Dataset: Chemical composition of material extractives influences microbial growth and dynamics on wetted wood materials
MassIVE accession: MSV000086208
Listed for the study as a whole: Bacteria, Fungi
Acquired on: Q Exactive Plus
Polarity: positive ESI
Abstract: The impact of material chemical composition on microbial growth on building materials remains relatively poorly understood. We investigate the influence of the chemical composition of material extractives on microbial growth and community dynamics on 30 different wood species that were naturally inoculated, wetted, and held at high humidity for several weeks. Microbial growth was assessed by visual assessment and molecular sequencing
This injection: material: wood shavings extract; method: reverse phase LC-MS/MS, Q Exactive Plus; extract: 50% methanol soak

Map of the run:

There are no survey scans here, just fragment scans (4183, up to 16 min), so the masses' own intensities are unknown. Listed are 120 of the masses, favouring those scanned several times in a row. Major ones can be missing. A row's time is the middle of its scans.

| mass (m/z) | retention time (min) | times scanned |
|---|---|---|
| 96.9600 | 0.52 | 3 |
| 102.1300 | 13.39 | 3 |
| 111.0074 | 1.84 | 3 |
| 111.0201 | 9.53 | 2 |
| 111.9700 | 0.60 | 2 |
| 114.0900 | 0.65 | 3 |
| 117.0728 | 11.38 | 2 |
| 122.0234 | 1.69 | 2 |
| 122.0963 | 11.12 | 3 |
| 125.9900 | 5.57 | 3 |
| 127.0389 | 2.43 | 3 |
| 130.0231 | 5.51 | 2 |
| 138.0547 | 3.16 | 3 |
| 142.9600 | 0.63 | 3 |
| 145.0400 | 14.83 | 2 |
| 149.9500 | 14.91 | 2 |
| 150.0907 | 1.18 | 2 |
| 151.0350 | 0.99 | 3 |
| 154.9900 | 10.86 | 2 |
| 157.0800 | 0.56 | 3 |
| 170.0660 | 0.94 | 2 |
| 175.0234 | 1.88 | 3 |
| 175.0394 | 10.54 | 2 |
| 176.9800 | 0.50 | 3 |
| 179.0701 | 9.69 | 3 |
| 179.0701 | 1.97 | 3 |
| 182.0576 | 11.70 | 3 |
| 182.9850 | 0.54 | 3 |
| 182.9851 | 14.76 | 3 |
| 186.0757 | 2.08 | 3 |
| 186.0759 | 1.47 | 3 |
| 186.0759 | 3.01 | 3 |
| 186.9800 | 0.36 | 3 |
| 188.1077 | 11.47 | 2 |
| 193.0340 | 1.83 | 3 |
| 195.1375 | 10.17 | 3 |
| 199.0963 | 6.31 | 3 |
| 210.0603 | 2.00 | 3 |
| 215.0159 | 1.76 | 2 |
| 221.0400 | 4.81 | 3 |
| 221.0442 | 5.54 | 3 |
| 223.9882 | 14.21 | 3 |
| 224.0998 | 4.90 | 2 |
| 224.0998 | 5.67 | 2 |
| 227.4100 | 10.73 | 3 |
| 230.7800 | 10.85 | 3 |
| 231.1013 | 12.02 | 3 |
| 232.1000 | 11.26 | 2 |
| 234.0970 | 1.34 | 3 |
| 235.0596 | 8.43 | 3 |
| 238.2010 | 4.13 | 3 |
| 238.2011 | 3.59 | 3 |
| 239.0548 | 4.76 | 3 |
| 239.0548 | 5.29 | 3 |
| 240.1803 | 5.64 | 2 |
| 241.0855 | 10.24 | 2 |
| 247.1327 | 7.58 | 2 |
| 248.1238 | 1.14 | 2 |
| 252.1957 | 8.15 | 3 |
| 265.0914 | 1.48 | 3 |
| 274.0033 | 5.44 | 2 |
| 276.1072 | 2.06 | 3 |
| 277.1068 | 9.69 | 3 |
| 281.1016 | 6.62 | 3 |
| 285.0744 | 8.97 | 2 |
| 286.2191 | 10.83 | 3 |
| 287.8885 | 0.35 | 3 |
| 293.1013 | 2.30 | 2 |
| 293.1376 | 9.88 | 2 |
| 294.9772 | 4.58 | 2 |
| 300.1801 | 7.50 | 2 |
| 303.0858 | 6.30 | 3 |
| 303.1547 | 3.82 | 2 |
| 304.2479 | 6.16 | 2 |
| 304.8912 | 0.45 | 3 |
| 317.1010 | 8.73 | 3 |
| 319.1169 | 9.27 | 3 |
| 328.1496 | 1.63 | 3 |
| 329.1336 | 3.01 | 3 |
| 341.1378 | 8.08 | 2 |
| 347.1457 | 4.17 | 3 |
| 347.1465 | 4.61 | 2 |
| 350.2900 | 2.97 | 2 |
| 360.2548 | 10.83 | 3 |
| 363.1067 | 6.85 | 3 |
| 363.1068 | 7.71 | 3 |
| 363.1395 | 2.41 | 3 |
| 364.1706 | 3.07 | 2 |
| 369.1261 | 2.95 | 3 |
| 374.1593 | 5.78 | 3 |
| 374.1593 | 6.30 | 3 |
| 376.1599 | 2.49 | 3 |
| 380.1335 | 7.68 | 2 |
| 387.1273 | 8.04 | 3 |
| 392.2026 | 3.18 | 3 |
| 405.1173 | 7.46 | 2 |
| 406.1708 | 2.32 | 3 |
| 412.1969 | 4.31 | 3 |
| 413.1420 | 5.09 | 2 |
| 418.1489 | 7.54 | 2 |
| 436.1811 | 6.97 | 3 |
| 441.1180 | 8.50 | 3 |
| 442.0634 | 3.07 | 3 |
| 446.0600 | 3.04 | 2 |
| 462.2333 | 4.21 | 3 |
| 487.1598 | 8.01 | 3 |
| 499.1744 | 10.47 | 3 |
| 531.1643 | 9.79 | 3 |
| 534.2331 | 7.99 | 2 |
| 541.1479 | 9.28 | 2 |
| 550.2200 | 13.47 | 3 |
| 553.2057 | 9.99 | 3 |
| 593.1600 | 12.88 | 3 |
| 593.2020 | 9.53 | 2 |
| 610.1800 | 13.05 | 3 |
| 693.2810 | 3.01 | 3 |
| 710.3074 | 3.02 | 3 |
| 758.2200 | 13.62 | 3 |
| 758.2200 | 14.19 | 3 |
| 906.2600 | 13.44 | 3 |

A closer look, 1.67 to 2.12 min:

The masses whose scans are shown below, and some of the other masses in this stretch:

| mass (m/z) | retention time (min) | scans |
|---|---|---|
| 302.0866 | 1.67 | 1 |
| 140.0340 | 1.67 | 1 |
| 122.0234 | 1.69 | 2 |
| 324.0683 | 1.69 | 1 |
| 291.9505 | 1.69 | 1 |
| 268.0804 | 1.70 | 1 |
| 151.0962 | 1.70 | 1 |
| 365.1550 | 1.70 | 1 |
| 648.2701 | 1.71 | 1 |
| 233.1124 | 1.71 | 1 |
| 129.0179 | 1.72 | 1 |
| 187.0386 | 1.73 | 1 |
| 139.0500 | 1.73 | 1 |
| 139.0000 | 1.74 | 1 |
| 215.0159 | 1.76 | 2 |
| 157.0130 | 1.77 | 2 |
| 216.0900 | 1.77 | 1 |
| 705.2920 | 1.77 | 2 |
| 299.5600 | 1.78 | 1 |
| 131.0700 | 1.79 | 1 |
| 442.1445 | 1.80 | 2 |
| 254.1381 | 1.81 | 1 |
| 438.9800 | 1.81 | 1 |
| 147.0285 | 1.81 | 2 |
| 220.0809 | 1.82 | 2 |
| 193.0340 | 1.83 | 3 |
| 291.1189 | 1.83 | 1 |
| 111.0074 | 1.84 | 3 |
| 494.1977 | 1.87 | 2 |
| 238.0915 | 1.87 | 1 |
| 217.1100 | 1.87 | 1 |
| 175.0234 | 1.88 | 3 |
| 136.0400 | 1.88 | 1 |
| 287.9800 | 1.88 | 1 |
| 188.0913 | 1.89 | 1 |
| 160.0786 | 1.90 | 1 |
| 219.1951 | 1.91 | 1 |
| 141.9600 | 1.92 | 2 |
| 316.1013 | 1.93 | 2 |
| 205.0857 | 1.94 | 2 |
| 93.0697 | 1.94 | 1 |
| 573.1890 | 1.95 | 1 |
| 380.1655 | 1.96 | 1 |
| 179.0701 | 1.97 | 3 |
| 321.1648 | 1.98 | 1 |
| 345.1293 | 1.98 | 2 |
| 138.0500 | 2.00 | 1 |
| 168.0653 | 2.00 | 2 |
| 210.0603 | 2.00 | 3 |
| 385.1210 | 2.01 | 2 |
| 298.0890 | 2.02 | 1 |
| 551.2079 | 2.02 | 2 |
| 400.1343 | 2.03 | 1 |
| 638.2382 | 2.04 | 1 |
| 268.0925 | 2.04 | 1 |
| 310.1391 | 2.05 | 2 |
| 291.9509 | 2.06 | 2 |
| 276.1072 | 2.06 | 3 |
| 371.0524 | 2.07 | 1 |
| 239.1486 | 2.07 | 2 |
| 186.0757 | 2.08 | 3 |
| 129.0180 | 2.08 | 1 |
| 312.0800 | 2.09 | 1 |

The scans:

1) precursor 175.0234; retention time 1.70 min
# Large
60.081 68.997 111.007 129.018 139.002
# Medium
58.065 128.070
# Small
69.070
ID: Ion formula C6H7O6+; adduct and structure open. (p = 1.00). Class: Carboxylic acids and derivatives.
Assigned peaks: 68.997: C3HO2+ loss of C3H6O4 | 111.007: C5H3O3+ loss of CH2O2 + H2O | 129.018: C5H5O4+ loss of CH2O2

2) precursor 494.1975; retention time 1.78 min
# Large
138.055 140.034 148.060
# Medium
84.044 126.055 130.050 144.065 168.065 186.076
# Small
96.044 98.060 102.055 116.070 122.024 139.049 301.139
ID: Tentatively CC(=O)NC1C(O)OC(CO)C(O)C1OC(C)C(=O)NC(C)C(=O)NC(CCC(=O)O)C(=O)O or a related isomer (C19H31N3O12, [M+H]+). (p = 0.57).
Assigned peaks: 84.044: C4H6NO+ | 96.044: C5H6NO+ | 98.060: C5H8NO+ | 102.055: C4H8NO2+ | 116.070: C5H10NO2+ | 122.024: C6H4NO2+ | 126.055: C6H8NO2+ | 130.050: C5H8NO3+ | 138.055: C7H8NO2+ | 139.049: C6H7N2O2+ | 140.034: C6H6NO3+ | 144.065: C6H10NO3+ | 148.060: C5H10NO4+ | 168.065: C8H10NO3+ | 186.076: C8H12NO4+ | 301.139: C13H21N2O6+ loss of C6H11NO6

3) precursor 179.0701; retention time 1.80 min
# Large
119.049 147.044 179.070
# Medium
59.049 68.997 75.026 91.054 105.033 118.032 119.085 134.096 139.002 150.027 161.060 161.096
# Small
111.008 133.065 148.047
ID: Likely formula C10H10O3 ([M+H]+, ion C10H11O3+). (p = 0.90).
Possible structures for C10H10O3 [M+H]+ (probability): Methyl 4-hydroxycinnamate, COC(=O)C=Cc1ccc(O)cc1, p=25% | methyl 3-formylbicyclo[2.2.1]hepta-2,5-diene-2-carboxylate, COC(=O)C1=C(C=O)C2C=CC1C2, p=4% | 3-(3-hydroxy-4-methoxyphenyl)prop-2-enal, COc1ccc(C=CC=O)cc1O, p=4% | something else, p=67%
Assigned peaks: 59.049: C3H7O+ loss of C7H4O2 | 68.997: C3HO2+ loss of C7H10O | 91.054: C7H7+ loss of C3H4O3 | 105.033: C7H5O+ loss of C3H6O2 | 111.008: C5H3O3+ loss of C5H8 | 119.049: C8H7O+ loss of C2H4O2 | 133.065: C9H9O+ loss of CH2O2 | 147.044: C9H7O2+ loss of CH4O | 161.060: C10H9O2+ loss of H2O | 179.070: C10H11O3+ (precursor)

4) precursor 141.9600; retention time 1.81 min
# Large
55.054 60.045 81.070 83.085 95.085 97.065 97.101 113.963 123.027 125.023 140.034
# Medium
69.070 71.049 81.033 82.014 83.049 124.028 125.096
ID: Reads as iron adduct ion (FeC3H4NO2+). A better scan would help confirm this. (p = 0.88)

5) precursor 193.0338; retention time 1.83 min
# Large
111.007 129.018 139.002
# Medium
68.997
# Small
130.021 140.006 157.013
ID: Level 2: Citric acid | C6H8O7 | [M+H]+ | O=C(O)CC(O)(CC(=O)O)C(=O)O. (Organic acids and derivatives / Carboxylic acids and derivatives).
Assigned peaks: 68.997: C3HO2+ loss of C3H8O5 | 111.007: C5H3O3+ | 129.018: C5H5O4+ loss of CH2O2 + H2O | 157.013: C6H5O5+ loss of 2 H2O

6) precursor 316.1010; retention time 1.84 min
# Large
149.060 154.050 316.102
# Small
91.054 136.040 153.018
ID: Mass differences fit C6H10O5 to 154.050. Candidate ion formulas, none certain: C13H18NO8+, score 0.36; C11H19NNaO8+, score 0.19. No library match.

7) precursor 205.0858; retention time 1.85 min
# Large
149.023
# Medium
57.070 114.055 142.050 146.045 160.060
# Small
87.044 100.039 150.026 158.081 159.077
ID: Ion formula probably C12H13O3+. A better scan would help confirm this. (p = 0.90).
Possible structures for C12H14O4 [M+H-H2O]+ (probability): Diethyl phthalate, CCOC(=O)c1ccccc1C(=O)OCC, p=27% | Monobutyl phthalate, CCCCOC(=O)c1ccccc1C(=O)O, p=6% | something else, p=67%
Assigned peaks: 57.070: C4H9+ loss of C8H4O3 | 87.044: C4H7O2+ loss of C8H6O | 149.023: C8H5O3+ loss of C4H8

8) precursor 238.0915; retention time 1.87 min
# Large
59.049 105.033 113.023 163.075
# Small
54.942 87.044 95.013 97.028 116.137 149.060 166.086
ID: Ion formula probably C8H16NO7+. A better scan would help confirm this. (p = 0.54).
Assigned peaks: 59.049: C3H7O+ loss of C5H9NO6 | 87.044: C4H7O2+ loss of C4H9NO5 | 95.013: C5H3O2+ | 97.028: C5H5O2+ | 105.033: C7H5O+ | 113.023: C5H5O3+

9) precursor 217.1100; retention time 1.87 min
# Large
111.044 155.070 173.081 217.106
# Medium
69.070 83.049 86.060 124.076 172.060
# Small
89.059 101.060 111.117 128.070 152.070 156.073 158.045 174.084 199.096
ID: Small ions: 111.117 C8H15+, 86.060 C4H8NO+, 69.070 C5H9+. No confident formula. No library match.

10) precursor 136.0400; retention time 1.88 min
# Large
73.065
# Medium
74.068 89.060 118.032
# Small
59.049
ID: Small ions: 59.049 C3H7O+. No confident formula. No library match.

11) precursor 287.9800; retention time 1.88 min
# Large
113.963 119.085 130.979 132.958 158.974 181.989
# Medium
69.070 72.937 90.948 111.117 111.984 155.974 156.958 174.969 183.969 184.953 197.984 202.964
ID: Reads as inorganic or metal-containing ion. (p = 0.80)

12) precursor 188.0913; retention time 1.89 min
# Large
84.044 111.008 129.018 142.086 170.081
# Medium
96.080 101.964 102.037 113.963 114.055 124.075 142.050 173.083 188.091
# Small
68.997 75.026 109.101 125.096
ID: Likely formula C8H13NO4 ([M+H]+, ion C8H14NO4+). (p = 0.86).
Assigned peaks: 68.997: C3HO2+ loss of C5H13NO2 | 84.044: C4H6NO+ loss of C4H8O3 | 96.080: C6H10N+ loss of C2H4O4 | 111.008: C5H3O3+ | 114.055: C5H8NO2+ loss of C3H6O2 | 124.075: C7H10NO+ loss of CH2O2 + H2O | 129.018: C5H5O4+ loss of C3H9N | 142.050: C6H8NO3+ loss of C2H6O | 142.086: C7H12NO2+ loss of CH2O2 | 170.081: C8H12NO3+ loss of H2O | 188.091: C8H14NO4+ (precursor)

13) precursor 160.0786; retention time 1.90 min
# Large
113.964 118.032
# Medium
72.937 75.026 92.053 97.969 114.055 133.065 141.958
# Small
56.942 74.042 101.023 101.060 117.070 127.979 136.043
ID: Mass differences fit C3H6 to 118.032. No confident formula. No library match.

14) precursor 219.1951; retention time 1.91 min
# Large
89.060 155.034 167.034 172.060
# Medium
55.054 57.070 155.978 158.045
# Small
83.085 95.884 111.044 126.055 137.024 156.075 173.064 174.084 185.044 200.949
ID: Ion formula probably C12H27O3+. Much of the strong signal is not assigned to this ion.

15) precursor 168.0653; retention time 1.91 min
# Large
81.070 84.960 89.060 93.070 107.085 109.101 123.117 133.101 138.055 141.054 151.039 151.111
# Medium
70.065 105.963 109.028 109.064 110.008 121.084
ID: Ion formula probably C8H10NO3+.

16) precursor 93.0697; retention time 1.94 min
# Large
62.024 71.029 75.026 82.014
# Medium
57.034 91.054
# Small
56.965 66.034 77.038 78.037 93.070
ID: Ion formula probably C7H9+. Much of the strong signal is not assigned to this ion.

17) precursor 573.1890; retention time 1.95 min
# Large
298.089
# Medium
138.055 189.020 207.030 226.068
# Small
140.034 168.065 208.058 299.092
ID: Likely formula C11H17NO7 ([2M+Na]+, ion C22H34N2NaO14+). This ion alone may not settle the call. (p = 0.92).
Assigned peaks: 138.055: C7H8NO2+ | 140.034: C6H6NO3+ | 168.065: C8H10NO3+ | 207.030: C10H7O5+ | 226.068: C8H13NNaO5+

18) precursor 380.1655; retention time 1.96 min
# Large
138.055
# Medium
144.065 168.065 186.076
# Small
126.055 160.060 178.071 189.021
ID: Likely formula C14H25N3O9 ([M+H]+, ion C14H26N3O9+). (p = 0.73).
Possible structures for C14H25N3O9 [M+H]+ (probability): CC(=O)NC1C(OCC(NC(=O)C(C)N)C(=O)O)OC(CO)C(O)C1O (in silico), p=8% | CC(=O)NC1C(OC(C)C(NC(=O)CN)C(=O)O)OC(CO)C(O)C1O (in silico), p=3% | something else, p=89%
Assigned peaks: 126.055: C6H8NO2+ | 138.055: C7H8NO2+ | 144.065: C6H10NO3+ | 160.060: C6H10NO4+ | 168.065: C8H10NO3+ | 178.071: C6H12NO5+ | 186.076: C8H12NO4+ loss of C6H14N2O5

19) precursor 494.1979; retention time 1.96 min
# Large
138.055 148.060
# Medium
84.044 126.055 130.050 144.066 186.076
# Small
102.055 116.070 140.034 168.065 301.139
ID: Tentatively CC(=O)NC1C(O)OC(CO)C(O)C1OC(C)C(=O)NC(C)C(=O)NC(CCC(=O)O)C(=O)O or a related isomer (C19H31N3O12, [M+H]+). (p = 0.58).
Assigned peaks: 84.044: C4H6NO+ | 102.055: C4H8NO2+ | 116.070: C5H10NO2+ | 126.055: C6H8NO2+ | 130.050: C5H8NO3+ | 138.055: C7H8NO2+ | 140.034: C6H6NO3+ | 144.066: C6H10NO3+ | 148.060: C5H10NO4+ | 168.065: C8H10NO3+ | 186.076: C8H12NO4+ | 301.139: C13H21N2O6+ loss of C6H11NO6

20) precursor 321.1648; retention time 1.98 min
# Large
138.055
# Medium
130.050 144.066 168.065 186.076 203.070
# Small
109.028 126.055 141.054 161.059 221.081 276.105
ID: Ion formula C13H25N2O7+; adduct and structure open. (p = 1.00). Class: Organooxygen compounds.
Assigned peaks: 109.028: C6H5O2+ | 126.055: C6H8NO2+ loss of C7H17NO5 | 130.050: C5H8NO3+ loss of C8H17NO4 | 138.055: C7H8NO2+ | 141.054: C7H9O3+ loss of C6H16N2O4 | 144.066: C6H10NO3+ loss of C7H15NO4 | 161.059: C10H9O2+ | 168.065: C8H10NO3+ | 186.076: C8H12NO4+ loss of C5H13NO3 | 203.070: C12H11O3+ | 221.081: C12H13O4+ | 276.105: C11H18NO7+ loss of C2H7N

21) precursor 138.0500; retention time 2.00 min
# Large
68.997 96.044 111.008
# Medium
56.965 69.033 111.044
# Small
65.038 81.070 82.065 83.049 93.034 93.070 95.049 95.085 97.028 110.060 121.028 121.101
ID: Small ions: 93.070 C7H9+. No confident formula. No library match.

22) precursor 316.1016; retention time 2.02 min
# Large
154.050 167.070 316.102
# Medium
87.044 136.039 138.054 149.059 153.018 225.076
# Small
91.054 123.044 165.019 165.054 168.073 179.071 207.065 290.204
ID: Ion formula probably C11H19NNaO8+. This ion alone may not settle the call. (p = 0.73).
Assigned peaks: 87.044: C4H7O2+ | 91.054: C7H7+ | 123.044: C7H7O2+ | 136.039: C7H6NO2+ | 138.054: C7H8NO2+ | 149.059: C9H9O2+ | 153.018: C7H5O4+ | 154.050: C7H8NO3+ | 165.019: C8H5O4+ | 165.054: C9H9O3+ | 167.070: C9H11O3+ | 179.071: C10H11O3+ | 225.076: C11H13O5+ | 316.102: C11H19NNaO8+ (precursor)

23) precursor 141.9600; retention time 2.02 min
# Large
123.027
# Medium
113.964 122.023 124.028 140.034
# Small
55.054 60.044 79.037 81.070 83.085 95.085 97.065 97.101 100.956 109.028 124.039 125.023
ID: Reads as iron adduct ion (FeC3H4NO2+). A better scan would help confirm this. (p = 0.91)

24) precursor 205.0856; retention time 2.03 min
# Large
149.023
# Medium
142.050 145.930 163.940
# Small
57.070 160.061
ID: Ion formula probably C12H13O3+. A better scan would help confirm this. (p = 0.75).
Assigned peaks: 57.070: C4H9+ loss of C8H4O3 | 149.023: C8H5O3+ loss of C4H8

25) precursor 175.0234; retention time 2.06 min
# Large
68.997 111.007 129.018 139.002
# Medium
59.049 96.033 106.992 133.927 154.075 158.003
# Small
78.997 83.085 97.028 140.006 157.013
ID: This mass peaks at the same time as that of scan 5, and together they fit one molecule, C6H8O7, as [M+H]+ there and [M+H-H2O]+ here. The ion is then C6H7O6+.
Possible structures (probability): Citric acid, O=C(O)CC(O)(CC(=O)O)C(=O)O as [M+H-H2O]+, p=29% | 3,4-dihydroxyhexa-2,4-dienedioic acid, O=C(O)C=C(O)C(O)=CC(=O)O as [M+H]+, p=17% | Aconitic acid, O=C(O)C=C(CC(=O)O)C(=O)O as [M+H]+, p=15% | something else, p=39%
Assigned peaks: 59.049: C3H7O+ loss of C3O5 | 68.997: C3HO2+ loss of C3H6O4 | 97.028: C5H5O2+ loss of CH2O4 | 111.007: C5H3O3+ loss of CH2O2 + H2O | 129.018: C5H5O4+ loss of CH2O2 | 157.013: C6H5O5+ loss of H2O

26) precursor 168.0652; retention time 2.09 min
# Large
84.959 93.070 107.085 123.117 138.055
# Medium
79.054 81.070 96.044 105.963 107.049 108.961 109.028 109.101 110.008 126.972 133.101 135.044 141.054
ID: Ion formula probably C8H10NO3+. Much of the strong signal is not assigned to this ion.

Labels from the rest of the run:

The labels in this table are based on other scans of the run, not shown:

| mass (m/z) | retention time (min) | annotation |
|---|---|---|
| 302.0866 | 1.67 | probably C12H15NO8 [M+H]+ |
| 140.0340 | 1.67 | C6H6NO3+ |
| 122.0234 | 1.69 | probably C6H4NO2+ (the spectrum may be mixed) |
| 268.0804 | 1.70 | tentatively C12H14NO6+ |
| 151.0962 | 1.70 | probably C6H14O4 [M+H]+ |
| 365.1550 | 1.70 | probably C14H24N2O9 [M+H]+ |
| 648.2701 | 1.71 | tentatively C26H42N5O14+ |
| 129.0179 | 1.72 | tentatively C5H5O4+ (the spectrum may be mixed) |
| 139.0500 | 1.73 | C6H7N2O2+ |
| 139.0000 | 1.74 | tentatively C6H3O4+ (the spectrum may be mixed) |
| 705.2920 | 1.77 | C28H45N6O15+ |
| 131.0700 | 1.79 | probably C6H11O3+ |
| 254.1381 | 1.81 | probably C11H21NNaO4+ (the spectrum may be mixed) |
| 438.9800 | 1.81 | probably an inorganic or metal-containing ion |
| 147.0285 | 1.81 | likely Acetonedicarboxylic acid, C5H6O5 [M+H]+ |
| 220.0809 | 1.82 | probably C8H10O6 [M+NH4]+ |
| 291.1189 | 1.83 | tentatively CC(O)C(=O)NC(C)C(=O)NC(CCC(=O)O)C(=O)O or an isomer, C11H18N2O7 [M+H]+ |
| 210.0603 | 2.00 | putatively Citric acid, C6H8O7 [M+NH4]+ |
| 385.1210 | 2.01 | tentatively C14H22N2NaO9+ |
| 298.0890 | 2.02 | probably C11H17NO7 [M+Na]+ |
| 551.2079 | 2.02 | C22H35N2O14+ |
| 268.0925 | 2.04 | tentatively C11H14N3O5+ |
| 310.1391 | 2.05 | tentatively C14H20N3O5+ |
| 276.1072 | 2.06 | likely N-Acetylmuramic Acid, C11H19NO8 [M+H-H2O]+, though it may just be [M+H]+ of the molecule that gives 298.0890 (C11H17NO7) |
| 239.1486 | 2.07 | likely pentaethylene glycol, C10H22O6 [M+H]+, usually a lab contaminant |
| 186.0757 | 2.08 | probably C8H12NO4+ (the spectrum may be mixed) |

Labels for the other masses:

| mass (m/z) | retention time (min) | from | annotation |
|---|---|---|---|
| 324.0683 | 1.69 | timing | probably [M+Na]+ of the molecule that gives 302.0866 (C12H15NO8) |
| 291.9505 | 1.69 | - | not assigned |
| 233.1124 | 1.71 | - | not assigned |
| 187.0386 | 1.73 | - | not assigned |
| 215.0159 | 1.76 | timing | probably [M+Na]+ of the molecule that gives 193.0340 (putatively Citric acid) |
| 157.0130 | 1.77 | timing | probably [M+H-2H2O]+ of the molecule that gives 193.0340 (putatively Citric acid) |
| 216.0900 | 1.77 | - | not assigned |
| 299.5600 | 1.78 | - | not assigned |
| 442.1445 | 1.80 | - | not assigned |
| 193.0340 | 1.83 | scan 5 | putatively Citric acid, C6H8O7 [M+H]+ |
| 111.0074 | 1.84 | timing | probably [M+H-2H2O]+ of the molecule that gives 147.0285 (likely Acetonedicarboxylic acid) |
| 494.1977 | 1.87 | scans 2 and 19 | tentatively CC(=O)NC1C(O)OC(CO)C(O)C1OC(C)C(=O)NC(C)C(=O)NC(CCC(=O)O)C(=O)O or an isomer, C19H31N3O12 [M+H]+ |
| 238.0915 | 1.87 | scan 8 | tentatively C8H16NO7+ |
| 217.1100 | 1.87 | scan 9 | not assigned |
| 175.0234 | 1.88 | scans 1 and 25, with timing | probably [M+H-H2O]+ of the molecule that gives 193.0340 (putatively Citric acid) |
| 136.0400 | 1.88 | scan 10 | not assigned |
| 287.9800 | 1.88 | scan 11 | probably an inorganic or metal-containing ion |
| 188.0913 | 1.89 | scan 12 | probably C8H13NO4 [M+H]+ |
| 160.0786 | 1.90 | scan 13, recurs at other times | not assigned (perhaps background, or a peak's tail) |
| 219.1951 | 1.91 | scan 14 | tentatively C12H27O3+ (the spectrum may be mixed) |
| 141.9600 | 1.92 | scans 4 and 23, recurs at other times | probably an iron adduct ion (perhaps background, or a peak's tail) |
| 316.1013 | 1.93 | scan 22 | tentatively C11H19NNaO8+ |
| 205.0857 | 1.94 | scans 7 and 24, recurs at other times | tentatively C12H13O3+ (perhaps background, or a peak's tail) |
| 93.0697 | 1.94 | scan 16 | tentatively C7H9+ (the spectrum may be mixed) |
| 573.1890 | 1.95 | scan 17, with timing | probably [2M+Na]+ of the molecule that gives 298.0890 (C11H17NO7) |
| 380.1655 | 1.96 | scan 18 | probably C14H25N3O9 [M+H]+ |
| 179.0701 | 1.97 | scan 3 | probably C10H10O3 [M+H]+ |
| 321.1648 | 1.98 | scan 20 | C13H25N2O7+ |
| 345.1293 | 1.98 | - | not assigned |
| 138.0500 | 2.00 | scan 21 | not assigned |
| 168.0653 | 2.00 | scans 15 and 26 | tentatively C8H10NO3+ |
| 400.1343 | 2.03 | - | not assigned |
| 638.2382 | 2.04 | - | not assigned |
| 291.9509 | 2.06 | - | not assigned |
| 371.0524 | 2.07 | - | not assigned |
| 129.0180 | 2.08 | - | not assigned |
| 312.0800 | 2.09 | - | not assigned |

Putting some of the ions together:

- At 1.67 min, 2 masses probably come from one molecule, C12H15NO8: 302.0866 [M+H]+ and 324.0683 [M+Na]+.
- At 1.81 min, 2 masses probably come from one molecule, likely Acetonedicarboxylic acid (C5H6O5): 147.0285 [M+H]+ and 111.0074 [M+H-2H2O]+.
- At 1.83 min, 4 masses probably come from one molecule, putatively Citric acid (C6H8O7): 193.0340 [M+H]+, 215.0159 [M+Na]+, 175.0234 [M+H-H2O]+ and 157.0130 [M+H-2H2O]+.
- At 2.02 min, 2 masses probably come from one molecule, C11H17NO7: 298.0890 [M+Na]+ and 573.1890 [2M+Na]+.